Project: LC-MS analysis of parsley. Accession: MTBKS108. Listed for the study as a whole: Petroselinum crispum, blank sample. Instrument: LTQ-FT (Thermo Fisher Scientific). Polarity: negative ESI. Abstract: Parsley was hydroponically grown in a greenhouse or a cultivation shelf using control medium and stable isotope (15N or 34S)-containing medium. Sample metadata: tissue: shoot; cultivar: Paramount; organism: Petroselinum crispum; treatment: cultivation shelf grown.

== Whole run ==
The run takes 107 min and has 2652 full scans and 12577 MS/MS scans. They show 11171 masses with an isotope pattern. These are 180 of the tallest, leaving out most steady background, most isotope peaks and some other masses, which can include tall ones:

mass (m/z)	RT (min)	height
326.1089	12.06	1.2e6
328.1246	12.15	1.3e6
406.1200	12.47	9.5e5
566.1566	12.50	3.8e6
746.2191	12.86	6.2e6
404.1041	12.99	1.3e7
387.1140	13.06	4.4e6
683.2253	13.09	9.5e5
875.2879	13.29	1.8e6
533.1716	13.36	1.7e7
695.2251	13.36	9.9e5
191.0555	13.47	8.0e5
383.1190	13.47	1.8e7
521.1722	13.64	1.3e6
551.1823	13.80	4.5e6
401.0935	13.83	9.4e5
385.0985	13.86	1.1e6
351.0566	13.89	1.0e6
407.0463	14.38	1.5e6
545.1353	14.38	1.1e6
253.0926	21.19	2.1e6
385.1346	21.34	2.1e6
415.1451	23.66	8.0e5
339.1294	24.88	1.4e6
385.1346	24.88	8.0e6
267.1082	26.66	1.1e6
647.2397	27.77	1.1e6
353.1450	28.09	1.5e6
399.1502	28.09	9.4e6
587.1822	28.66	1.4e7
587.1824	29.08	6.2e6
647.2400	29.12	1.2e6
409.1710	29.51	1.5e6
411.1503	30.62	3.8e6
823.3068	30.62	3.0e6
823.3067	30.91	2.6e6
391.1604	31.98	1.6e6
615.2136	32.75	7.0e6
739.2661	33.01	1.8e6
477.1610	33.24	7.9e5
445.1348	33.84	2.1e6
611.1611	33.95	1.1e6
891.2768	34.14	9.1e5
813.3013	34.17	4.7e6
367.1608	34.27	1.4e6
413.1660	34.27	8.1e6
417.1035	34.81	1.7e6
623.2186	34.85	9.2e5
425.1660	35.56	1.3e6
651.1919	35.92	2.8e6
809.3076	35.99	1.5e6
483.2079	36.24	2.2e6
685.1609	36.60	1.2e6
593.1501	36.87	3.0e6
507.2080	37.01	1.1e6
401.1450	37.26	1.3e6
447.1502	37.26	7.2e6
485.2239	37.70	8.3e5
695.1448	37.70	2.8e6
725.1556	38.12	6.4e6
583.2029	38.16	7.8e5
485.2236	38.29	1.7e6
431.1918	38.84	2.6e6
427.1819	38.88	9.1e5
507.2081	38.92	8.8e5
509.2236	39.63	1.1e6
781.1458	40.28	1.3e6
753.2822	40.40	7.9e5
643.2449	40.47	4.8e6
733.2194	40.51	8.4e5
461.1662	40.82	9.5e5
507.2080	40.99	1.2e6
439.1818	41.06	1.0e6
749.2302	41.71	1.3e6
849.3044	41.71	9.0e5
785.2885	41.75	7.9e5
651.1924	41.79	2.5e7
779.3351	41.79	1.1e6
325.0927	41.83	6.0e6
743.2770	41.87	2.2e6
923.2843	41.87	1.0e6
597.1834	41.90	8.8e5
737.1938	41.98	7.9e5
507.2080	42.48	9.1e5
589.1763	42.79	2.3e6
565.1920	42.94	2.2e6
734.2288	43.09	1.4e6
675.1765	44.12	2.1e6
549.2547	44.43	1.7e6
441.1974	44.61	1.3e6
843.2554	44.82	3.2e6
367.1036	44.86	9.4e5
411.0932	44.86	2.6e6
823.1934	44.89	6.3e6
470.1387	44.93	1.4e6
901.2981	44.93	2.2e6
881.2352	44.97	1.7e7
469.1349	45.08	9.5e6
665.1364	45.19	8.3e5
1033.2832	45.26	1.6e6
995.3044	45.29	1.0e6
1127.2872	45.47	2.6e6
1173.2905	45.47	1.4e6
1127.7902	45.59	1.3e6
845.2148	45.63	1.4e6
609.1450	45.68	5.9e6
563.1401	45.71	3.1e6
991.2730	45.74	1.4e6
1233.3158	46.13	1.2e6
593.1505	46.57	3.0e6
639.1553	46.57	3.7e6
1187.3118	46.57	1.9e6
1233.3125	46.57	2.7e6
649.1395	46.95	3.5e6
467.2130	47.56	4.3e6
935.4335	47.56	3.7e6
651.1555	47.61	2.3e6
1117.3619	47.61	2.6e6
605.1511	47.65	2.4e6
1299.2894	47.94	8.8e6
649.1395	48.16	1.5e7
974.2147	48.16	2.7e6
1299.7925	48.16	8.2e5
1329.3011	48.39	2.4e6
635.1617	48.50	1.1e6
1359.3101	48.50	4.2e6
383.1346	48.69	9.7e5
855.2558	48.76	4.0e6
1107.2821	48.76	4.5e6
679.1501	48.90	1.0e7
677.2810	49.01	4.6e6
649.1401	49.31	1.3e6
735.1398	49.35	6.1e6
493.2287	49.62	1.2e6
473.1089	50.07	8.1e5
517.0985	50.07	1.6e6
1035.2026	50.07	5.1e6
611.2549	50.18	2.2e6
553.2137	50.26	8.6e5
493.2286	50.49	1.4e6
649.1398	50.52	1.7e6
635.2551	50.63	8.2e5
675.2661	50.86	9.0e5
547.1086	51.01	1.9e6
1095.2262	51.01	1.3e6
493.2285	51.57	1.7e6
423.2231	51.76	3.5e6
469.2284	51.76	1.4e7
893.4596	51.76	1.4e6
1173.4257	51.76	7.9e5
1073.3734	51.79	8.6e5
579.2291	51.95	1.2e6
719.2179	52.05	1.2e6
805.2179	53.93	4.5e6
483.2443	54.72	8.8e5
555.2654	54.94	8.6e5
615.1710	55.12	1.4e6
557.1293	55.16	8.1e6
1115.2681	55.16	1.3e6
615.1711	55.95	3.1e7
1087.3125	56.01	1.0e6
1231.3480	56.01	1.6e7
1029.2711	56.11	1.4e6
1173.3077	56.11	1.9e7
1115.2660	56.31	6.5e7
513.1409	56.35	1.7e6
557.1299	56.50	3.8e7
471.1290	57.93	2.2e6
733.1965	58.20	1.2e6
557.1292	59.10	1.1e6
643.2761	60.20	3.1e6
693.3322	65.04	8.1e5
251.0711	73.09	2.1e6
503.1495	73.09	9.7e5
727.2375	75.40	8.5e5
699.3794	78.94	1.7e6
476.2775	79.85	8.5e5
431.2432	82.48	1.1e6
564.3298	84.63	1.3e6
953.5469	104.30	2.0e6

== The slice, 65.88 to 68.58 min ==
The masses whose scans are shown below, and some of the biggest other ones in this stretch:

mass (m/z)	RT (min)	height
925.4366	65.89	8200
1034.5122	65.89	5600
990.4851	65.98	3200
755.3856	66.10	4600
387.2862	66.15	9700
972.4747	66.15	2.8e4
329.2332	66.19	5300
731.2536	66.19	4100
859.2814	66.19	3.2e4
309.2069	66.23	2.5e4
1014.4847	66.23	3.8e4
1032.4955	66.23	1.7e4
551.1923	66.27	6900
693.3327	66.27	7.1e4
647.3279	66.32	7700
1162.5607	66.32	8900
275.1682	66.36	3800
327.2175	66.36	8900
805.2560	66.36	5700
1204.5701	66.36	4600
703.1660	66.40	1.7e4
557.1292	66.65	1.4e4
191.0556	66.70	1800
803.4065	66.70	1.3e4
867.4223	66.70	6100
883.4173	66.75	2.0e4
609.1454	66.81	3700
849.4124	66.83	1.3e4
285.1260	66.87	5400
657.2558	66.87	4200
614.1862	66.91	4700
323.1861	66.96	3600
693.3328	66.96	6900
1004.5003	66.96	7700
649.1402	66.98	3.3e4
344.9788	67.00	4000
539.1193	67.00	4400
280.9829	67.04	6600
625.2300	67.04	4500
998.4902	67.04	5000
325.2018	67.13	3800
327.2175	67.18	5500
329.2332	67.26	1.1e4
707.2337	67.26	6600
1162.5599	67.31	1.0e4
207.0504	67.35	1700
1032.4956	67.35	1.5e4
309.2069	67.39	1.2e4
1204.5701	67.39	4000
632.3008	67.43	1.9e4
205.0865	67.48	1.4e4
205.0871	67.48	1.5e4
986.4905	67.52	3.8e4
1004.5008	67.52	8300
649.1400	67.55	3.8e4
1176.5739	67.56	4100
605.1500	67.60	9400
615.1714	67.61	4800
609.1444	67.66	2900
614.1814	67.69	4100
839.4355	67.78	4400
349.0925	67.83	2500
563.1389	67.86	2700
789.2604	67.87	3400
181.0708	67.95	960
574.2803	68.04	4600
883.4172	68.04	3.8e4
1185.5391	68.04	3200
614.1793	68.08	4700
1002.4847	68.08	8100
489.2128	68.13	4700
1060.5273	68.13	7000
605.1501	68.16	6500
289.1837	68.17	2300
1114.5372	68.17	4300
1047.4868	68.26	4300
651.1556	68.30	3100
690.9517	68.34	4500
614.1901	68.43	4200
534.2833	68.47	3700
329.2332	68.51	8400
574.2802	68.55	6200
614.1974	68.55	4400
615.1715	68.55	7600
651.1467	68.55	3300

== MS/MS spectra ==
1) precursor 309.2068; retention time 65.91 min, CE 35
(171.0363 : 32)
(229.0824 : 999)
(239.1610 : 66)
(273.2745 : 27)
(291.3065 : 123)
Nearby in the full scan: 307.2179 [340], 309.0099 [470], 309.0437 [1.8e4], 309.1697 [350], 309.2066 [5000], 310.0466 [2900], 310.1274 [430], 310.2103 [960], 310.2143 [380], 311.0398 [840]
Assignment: Ion formula probably C18H29O4-. Much of the strong signal is not assigned to this ion. The spectrum may be mixed.

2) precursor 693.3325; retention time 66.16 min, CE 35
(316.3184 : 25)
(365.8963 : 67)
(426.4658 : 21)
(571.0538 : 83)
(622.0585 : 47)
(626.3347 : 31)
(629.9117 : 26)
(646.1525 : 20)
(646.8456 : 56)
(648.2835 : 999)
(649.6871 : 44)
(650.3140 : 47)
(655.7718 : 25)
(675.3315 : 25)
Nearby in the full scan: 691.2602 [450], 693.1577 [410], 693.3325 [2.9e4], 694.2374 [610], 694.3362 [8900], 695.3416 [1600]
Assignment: Unassigned.

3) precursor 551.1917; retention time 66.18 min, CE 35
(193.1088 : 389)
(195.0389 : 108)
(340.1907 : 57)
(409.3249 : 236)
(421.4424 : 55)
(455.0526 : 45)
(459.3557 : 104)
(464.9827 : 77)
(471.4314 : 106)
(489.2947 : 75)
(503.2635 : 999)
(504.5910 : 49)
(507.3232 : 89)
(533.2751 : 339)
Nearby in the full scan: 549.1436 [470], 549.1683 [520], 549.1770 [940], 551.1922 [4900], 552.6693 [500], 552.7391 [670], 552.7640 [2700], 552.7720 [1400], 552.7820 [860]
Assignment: Ion formula probably C30H31O10-. Much of the strong signal is not assigned to this ion.

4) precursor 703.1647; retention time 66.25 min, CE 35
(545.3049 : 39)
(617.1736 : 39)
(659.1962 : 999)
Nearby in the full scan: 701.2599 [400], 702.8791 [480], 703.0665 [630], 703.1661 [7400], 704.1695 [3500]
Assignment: Formula candidates: C28H35N2O17S-, score 0.34.

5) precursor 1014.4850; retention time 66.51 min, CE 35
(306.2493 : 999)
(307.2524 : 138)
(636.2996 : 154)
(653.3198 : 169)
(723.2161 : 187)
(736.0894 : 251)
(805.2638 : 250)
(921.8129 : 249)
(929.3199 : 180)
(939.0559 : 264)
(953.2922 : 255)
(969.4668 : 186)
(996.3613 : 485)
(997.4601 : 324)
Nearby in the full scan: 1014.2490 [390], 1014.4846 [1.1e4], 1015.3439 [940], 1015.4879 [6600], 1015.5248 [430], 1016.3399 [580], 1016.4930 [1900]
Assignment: Precursor loses NH3 to 997.4601, CH3NO to 969.4668.

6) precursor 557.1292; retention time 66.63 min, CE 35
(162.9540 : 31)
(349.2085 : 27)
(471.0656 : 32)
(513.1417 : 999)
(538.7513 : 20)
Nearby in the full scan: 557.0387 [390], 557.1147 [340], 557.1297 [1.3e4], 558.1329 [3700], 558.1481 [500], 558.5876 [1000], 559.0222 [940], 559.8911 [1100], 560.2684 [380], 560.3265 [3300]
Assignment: Formula candidates: C27H25O13-, score 0.70. Top candidate: [M-H]- of C27H26O13.

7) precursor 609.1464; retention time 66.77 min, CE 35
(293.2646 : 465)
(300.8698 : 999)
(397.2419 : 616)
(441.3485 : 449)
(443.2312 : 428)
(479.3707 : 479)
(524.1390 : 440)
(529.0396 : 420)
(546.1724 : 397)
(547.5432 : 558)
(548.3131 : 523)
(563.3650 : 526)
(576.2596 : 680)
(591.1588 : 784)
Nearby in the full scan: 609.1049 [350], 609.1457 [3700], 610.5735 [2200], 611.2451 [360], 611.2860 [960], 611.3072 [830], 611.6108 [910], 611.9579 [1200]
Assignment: Ion formula probably C27H29O16-. Much of the strong signal is not assigned to this ion.

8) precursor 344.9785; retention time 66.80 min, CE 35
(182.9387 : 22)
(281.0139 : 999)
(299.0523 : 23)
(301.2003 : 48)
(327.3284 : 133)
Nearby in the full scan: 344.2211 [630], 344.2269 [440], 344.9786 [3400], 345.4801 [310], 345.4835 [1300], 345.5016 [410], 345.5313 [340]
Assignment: Formula candidates: C8H11O11P2-, score 0.18. The spectrum may be mixed.

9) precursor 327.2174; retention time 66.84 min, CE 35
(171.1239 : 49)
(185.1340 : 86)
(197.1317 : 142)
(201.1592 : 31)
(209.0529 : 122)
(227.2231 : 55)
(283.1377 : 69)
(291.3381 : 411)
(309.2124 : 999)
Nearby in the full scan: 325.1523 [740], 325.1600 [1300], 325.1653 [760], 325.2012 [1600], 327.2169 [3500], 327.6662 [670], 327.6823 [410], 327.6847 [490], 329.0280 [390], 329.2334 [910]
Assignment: Ion formula probably C18H31O5-. Much of the strong signal is not assigned to this ion.

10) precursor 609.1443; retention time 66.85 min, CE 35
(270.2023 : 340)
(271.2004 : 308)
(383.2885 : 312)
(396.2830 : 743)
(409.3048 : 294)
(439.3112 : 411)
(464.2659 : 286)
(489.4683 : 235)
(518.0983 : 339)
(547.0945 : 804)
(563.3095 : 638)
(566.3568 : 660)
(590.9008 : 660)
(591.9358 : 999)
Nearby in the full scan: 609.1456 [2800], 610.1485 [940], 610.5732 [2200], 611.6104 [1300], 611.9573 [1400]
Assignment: Ion formula probably C27H29O16-. This scan alone may not settle the call. Much of the strong signal is not assigned to this ion.

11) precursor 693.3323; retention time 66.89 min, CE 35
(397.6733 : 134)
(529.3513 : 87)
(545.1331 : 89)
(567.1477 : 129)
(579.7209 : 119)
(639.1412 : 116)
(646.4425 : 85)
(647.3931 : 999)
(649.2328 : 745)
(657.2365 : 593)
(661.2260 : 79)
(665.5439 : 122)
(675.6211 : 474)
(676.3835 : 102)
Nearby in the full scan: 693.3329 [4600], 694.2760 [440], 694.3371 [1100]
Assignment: Ion formula probably C32H53O16-. This scan alone may not settle the call. Much of the strong signal is not assigned to this ion.

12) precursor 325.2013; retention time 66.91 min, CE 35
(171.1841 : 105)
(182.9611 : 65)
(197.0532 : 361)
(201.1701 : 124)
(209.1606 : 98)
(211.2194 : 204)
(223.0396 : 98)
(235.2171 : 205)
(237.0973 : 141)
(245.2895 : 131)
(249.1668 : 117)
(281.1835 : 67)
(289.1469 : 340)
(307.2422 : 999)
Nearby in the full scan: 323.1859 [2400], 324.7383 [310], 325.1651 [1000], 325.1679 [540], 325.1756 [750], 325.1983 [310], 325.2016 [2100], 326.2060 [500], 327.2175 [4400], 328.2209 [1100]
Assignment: Ion formula probably C18H29O5-. Much of the strong signal is not assigned to this ion. The spectrum may be mixed.

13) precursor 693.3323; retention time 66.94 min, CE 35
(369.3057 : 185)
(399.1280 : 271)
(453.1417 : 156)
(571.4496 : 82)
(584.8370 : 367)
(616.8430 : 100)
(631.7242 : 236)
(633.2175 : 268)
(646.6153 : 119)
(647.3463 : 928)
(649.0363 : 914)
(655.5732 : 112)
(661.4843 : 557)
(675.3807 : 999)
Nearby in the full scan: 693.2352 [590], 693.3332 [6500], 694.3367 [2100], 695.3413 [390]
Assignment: Ion formula probably C32H53O16-. This scan alone may not settle the call. Much of the strong signal is not assigned to this ion.

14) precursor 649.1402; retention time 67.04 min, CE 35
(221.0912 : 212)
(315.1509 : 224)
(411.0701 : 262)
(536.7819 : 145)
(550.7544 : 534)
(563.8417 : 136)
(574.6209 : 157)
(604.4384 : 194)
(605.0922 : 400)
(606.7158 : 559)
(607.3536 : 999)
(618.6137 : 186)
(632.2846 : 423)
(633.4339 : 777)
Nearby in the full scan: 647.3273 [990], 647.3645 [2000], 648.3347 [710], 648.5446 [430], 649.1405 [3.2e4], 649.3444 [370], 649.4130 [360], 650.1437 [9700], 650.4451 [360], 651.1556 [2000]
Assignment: Ion formula probably C29H29O17-. Much of the strong signal is not assigned to this ion.

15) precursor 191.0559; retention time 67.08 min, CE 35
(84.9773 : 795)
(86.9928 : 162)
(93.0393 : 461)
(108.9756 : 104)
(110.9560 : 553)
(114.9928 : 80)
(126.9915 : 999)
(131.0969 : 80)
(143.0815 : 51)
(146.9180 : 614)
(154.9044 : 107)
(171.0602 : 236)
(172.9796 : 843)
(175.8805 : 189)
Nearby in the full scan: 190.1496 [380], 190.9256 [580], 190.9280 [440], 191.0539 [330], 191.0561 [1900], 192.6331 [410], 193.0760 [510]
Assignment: Ion formula probably C7H11O6-. Much of the strong signal is not assigned to this ion.

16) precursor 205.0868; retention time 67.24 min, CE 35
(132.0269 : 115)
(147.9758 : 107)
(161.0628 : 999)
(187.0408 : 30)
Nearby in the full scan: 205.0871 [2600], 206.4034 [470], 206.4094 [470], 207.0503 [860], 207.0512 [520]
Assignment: Ion C12H13O3-, likely [M-H]- of C12H14O3; structure open. Much of the strong signal is not assigned to this ion.

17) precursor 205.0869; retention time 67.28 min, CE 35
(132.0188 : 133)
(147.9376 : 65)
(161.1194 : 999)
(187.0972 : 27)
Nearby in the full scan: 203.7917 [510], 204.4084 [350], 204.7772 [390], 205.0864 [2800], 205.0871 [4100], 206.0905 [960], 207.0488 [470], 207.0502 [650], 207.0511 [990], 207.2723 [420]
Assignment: Ion formula probably C12H13O3-. Much of the strong signal is not assigned to this ion.

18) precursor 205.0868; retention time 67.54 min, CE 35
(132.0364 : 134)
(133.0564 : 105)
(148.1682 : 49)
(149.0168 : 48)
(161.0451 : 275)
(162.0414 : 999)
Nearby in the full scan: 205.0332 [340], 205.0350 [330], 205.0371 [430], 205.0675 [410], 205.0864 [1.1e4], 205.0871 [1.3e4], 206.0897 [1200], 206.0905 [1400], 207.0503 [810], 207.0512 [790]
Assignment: Ion formula probably C12H13O3-. Much of the strong signal is not assigned to this ion. The spectrum may be mixed.

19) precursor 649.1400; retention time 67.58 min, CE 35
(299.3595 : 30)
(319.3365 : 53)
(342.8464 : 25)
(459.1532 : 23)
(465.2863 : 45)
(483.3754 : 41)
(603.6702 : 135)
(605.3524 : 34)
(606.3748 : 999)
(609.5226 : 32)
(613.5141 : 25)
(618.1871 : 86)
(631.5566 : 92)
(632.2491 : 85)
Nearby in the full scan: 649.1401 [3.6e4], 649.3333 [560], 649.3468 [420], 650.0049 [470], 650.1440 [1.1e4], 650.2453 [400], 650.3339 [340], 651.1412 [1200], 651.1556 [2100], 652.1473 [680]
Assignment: Ion formula probably C29H29O17-. This scan alone may not settle the call. Much of the strong signal is not assigned to this ion.

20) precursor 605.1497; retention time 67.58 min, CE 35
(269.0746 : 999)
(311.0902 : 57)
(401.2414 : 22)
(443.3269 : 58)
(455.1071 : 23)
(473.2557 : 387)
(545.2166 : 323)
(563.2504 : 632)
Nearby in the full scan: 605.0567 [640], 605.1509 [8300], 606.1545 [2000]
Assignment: Composition C28H29O15-; not identified further. This scan alone may not settle the call. Much of the strong signal is not assigned to this ion.

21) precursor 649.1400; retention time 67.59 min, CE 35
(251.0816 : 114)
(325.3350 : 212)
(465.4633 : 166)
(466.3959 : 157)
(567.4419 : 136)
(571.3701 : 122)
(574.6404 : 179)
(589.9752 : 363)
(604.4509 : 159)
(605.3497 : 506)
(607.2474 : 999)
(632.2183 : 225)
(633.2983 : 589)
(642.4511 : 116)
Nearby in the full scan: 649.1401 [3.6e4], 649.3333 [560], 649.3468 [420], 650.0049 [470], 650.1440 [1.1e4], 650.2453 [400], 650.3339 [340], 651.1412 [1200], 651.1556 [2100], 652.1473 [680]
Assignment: Ion formula probably C29H29O17-. This scan alone may not settle the call. Much of the strong signal is not assigned to this ion.

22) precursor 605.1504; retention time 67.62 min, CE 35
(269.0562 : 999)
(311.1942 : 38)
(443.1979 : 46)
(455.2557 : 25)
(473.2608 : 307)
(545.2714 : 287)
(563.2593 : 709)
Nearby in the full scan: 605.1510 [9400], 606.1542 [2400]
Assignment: Composition C28H29O15-; not identified further. This scan alone may not settle the call. Much of the strong signal is not assigned to this ion.

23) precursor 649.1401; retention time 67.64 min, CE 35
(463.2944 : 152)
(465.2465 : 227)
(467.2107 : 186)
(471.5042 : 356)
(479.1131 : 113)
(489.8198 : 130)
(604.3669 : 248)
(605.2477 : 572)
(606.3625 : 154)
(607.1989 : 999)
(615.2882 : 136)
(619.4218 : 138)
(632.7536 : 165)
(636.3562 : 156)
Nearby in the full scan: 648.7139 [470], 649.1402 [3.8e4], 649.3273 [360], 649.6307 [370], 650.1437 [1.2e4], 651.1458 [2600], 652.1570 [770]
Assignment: Ion formula probably C29H29O17-. This scan alone may not settle the call. Much of the strong signal is not assigned to this ion.

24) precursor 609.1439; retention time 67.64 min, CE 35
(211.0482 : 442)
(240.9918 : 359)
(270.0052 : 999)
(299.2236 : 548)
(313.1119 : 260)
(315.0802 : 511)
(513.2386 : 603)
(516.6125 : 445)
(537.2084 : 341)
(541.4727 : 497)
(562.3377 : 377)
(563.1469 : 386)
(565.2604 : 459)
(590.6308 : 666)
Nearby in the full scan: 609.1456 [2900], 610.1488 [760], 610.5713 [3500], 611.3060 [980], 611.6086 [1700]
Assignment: Ion formula probably C27H29O16-. This scan alone may not settle the call. Much of the strong signal is not assigned to this ion.

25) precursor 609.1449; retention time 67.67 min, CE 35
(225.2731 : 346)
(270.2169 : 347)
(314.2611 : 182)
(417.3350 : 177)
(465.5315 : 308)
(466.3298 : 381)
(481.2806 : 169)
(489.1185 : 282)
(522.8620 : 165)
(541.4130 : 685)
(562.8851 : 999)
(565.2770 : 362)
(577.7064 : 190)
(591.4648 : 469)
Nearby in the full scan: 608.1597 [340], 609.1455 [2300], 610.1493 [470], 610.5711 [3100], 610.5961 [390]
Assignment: Ion formula probably C27H29O16-. Much of the strong signal is not assigned to this ion.

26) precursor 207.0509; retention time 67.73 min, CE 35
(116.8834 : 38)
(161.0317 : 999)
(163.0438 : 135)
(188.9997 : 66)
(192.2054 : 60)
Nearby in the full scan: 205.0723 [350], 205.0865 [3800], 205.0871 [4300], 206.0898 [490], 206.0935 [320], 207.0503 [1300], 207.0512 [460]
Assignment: Ion formula probably C7H11O7-. Much of the strong signal is not assigned to this ion.

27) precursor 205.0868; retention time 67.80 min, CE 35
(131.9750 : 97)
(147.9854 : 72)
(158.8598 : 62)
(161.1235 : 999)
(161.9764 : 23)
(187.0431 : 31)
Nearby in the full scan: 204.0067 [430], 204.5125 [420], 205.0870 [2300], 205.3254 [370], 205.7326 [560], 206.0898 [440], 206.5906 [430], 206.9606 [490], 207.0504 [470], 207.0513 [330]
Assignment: Ion formula probably C12H13O3-. Much of the strong signal is not assigned to this ion.

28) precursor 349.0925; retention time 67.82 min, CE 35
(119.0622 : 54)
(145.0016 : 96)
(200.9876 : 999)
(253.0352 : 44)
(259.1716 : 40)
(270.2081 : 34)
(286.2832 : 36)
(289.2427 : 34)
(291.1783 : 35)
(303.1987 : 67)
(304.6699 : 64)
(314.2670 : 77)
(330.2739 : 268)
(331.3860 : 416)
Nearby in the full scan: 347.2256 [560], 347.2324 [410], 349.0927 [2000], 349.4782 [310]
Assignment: Ion formula probably C17H17O8-. This scan alone may not settle the call. Much of the strong signal is not assigned to this ion.

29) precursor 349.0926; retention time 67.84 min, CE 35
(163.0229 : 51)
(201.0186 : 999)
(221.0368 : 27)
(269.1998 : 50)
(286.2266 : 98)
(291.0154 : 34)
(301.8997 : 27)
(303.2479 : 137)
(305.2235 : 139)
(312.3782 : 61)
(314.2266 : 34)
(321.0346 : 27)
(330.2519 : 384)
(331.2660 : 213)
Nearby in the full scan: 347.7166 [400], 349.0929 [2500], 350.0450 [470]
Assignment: Ion formula probably C17H17O8-. (p = 0.89)

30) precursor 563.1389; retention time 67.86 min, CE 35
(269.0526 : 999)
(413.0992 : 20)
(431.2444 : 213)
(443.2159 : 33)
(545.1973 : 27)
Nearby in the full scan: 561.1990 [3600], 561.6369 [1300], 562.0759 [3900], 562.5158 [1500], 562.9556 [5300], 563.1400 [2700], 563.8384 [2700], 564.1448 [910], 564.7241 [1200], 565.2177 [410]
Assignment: [M-H]- of C26H28O14; a weak lead is Apiin, O=c1cc(-c2ccc(O)cc2)oc2cc(OC3OC(CO)C(O)C(O)C3OC3OCC(O)(CO)C3O)cc(O)c12 or something close to it. This scan alone may not settle the call. (p = 0.58) The spectrum may be mixed.
Ranked candidates for C26H28O14 [M-H]-: Apiin, O=c1cc(-c2ccc(O)cc2)oc2cc(OC3OC(CO)C(O)C(O)C3OC3OCC(O)(CO)C3O)cc(O)c12: 0.21 | lucidin 3-O-beta-primveroside, O=C1c2ccccc2C(=O)c2c1cc(OC1OC(COC3OCC(O)C(O)C3O)C(O)C(O)C1O)c(CO)c2O: 0.03 | other: 0.76
Annotated peaks: 269.0526: C8H13O10-

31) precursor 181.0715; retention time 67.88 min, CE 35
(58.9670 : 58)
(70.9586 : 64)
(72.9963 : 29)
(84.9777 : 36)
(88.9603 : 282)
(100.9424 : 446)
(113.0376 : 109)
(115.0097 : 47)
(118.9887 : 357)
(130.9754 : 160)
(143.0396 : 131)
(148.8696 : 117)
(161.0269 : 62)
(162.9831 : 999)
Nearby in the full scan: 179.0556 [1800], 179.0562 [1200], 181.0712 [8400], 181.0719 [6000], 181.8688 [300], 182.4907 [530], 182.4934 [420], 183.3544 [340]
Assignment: Composition C6H13O6-; not identified further. This scan alone may not settle the call. Much of the strong signal is not assigned to this ion.

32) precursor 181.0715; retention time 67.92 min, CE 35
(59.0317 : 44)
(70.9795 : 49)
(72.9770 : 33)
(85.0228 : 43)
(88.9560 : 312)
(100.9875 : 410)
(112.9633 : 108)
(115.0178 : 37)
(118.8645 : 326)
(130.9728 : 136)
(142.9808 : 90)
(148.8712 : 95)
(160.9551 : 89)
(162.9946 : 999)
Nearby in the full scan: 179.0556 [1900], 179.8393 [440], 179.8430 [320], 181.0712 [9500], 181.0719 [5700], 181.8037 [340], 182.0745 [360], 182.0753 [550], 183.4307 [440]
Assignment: Composition C6H13O6-; not identified further. Much of the strong signal is not assigned to this ion.

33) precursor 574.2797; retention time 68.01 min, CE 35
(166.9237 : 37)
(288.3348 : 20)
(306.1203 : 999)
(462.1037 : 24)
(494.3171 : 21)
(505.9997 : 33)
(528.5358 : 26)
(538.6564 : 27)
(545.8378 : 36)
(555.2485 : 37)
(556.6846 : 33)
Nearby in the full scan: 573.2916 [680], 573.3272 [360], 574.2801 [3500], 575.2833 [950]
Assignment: Formula candidates: C27H45NO10P-, score 0.30.

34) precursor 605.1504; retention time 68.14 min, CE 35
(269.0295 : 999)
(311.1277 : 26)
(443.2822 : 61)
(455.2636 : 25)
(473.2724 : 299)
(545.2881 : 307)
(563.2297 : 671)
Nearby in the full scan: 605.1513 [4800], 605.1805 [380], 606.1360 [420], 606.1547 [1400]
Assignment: Ion formula probably C28H29O15-. Much of the strong signal is not assigned to this ion.

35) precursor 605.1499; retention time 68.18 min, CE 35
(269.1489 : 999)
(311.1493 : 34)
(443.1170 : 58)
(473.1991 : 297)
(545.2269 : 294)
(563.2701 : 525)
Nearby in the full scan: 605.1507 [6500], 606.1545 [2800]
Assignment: Ion formula probably C28H29O15-. This scan alone may not settle the call. Much of the strong signal is not assigned to this ion.

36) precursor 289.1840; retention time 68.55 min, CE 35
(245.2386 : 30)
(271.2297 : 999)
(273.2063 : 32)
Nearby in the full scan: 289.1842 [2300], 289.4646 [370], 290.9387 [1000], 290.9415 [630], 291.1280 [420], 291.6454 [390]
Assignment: Ion formula probably C15H29O3S-. This scan alone may not settle the call. Much of the strong signal is not assigned to this ion.

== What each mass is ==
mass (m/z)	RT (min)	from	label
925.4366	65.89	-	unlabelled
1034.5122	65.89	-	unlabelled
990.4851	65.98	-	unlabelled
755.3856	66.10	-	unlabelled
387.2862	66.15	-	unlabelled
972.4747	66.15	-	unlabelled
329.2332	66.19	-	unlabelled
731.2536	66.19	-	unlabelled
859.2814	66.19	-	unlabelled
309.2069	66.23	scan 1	tentatively C18H29O4- (the spectrum may be mixed)
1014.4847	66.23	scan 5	unlabelled
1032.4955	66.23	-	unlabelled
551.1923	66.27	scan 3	tentatively C30H31O10- (the spectrum may be mixed)
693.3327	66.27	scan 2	unlabelled
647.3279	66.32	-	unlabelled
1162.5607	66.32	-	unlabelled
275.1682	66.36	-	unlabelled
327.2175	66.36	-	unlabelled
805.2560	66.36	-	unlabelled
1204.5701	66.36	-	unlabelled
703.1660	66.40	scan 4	unlabelled
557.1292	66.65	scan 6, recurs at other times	unlabelled (perhaps background, or a peak's tail)
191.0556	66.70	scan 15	tentatively C7H11O6- (the spectrum may be mixed)
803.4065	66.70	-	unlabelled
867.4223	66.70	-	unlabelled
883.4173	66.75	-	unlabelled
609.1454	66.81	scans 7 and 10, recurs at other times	tentatively C27H29O16- (the spectrum may be mixed) (perhaps background, or a peak's tail)
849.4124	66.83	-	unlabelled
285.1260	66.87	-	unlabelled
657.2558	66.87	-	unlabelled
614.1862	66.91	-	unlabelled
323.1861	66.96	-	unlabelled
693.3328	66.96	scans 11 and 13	tentatively C32H53O16- (the spectrum may be mixed)
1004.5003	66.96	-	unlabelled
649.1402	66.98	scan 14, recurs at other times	tentatively C29H29O17- (the spectrum may be mixed) (perhaps background, or a peak's tail)
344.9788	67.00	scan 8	unlabelled
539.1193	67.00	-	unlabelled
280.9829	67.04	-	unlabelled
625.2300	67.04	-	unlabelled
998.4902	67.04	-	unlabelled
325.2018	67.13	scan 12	tentatively C18H29O5- (the spectrum may be mixed)
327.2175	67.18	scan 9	tentatively C18H31O5- (the spectrum may be mixed)
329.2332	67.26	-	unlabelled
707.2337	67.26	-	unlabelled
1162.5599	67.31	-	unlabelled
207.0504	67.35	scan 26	tentatively C7H11O7- (the spectrum may be mixed)
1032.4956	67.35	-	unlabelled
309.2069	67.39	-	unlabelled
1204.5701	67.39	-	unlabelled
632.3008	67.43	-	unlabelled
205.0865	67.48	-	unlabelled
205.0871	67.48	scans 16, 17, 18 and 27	probably C12H14O3 [M-H]- (the spectrum may be mixed)
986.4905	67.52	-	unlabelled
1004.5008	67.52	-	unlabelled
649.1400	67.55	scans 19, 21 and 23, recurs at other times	tentatively C29H29O17- (the spectrum may be mixed) (perhaps background, or a peak's tail)
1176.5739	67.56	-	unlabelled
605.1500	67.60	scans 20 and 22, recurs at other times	probably C28H29O15- (the spectrum may be mixed) (perhaps background, or a peak's tail)
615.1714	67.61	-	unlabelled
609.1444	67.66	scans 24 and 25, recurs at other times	tentatively C27H29O16- (the spectrum may be mixed) (perhaps background, or a peak's tail)
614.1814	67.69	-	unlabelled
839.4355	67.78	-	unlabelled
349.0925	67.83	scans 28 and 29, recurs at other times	tentatively C17H17O8- (the spectrum may be mixed) (perhaps background, or a peak's tail)
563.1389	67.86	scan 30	tentatively Apiin or an isomer, C26H28O14 [M-H]- (the spectrum may be mixed)
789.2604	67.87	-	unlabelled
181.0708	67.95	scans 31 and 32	probably C6H13O6- (the spectrum may be mixed)
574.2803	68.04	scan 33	unlabelled
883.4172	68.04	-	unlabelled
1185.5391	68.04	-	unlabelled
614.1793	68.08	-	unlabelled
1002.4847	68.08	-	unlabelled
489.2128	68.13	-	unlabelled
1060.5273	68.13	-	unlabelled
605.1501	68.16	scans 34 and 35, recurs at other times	tentatively C28H29O15- (the spectrum may be mixed) (perhaps background, or a peak's tail)
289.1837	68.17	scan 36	tentatively C15H29O3S- (the spectrum may be mixed)
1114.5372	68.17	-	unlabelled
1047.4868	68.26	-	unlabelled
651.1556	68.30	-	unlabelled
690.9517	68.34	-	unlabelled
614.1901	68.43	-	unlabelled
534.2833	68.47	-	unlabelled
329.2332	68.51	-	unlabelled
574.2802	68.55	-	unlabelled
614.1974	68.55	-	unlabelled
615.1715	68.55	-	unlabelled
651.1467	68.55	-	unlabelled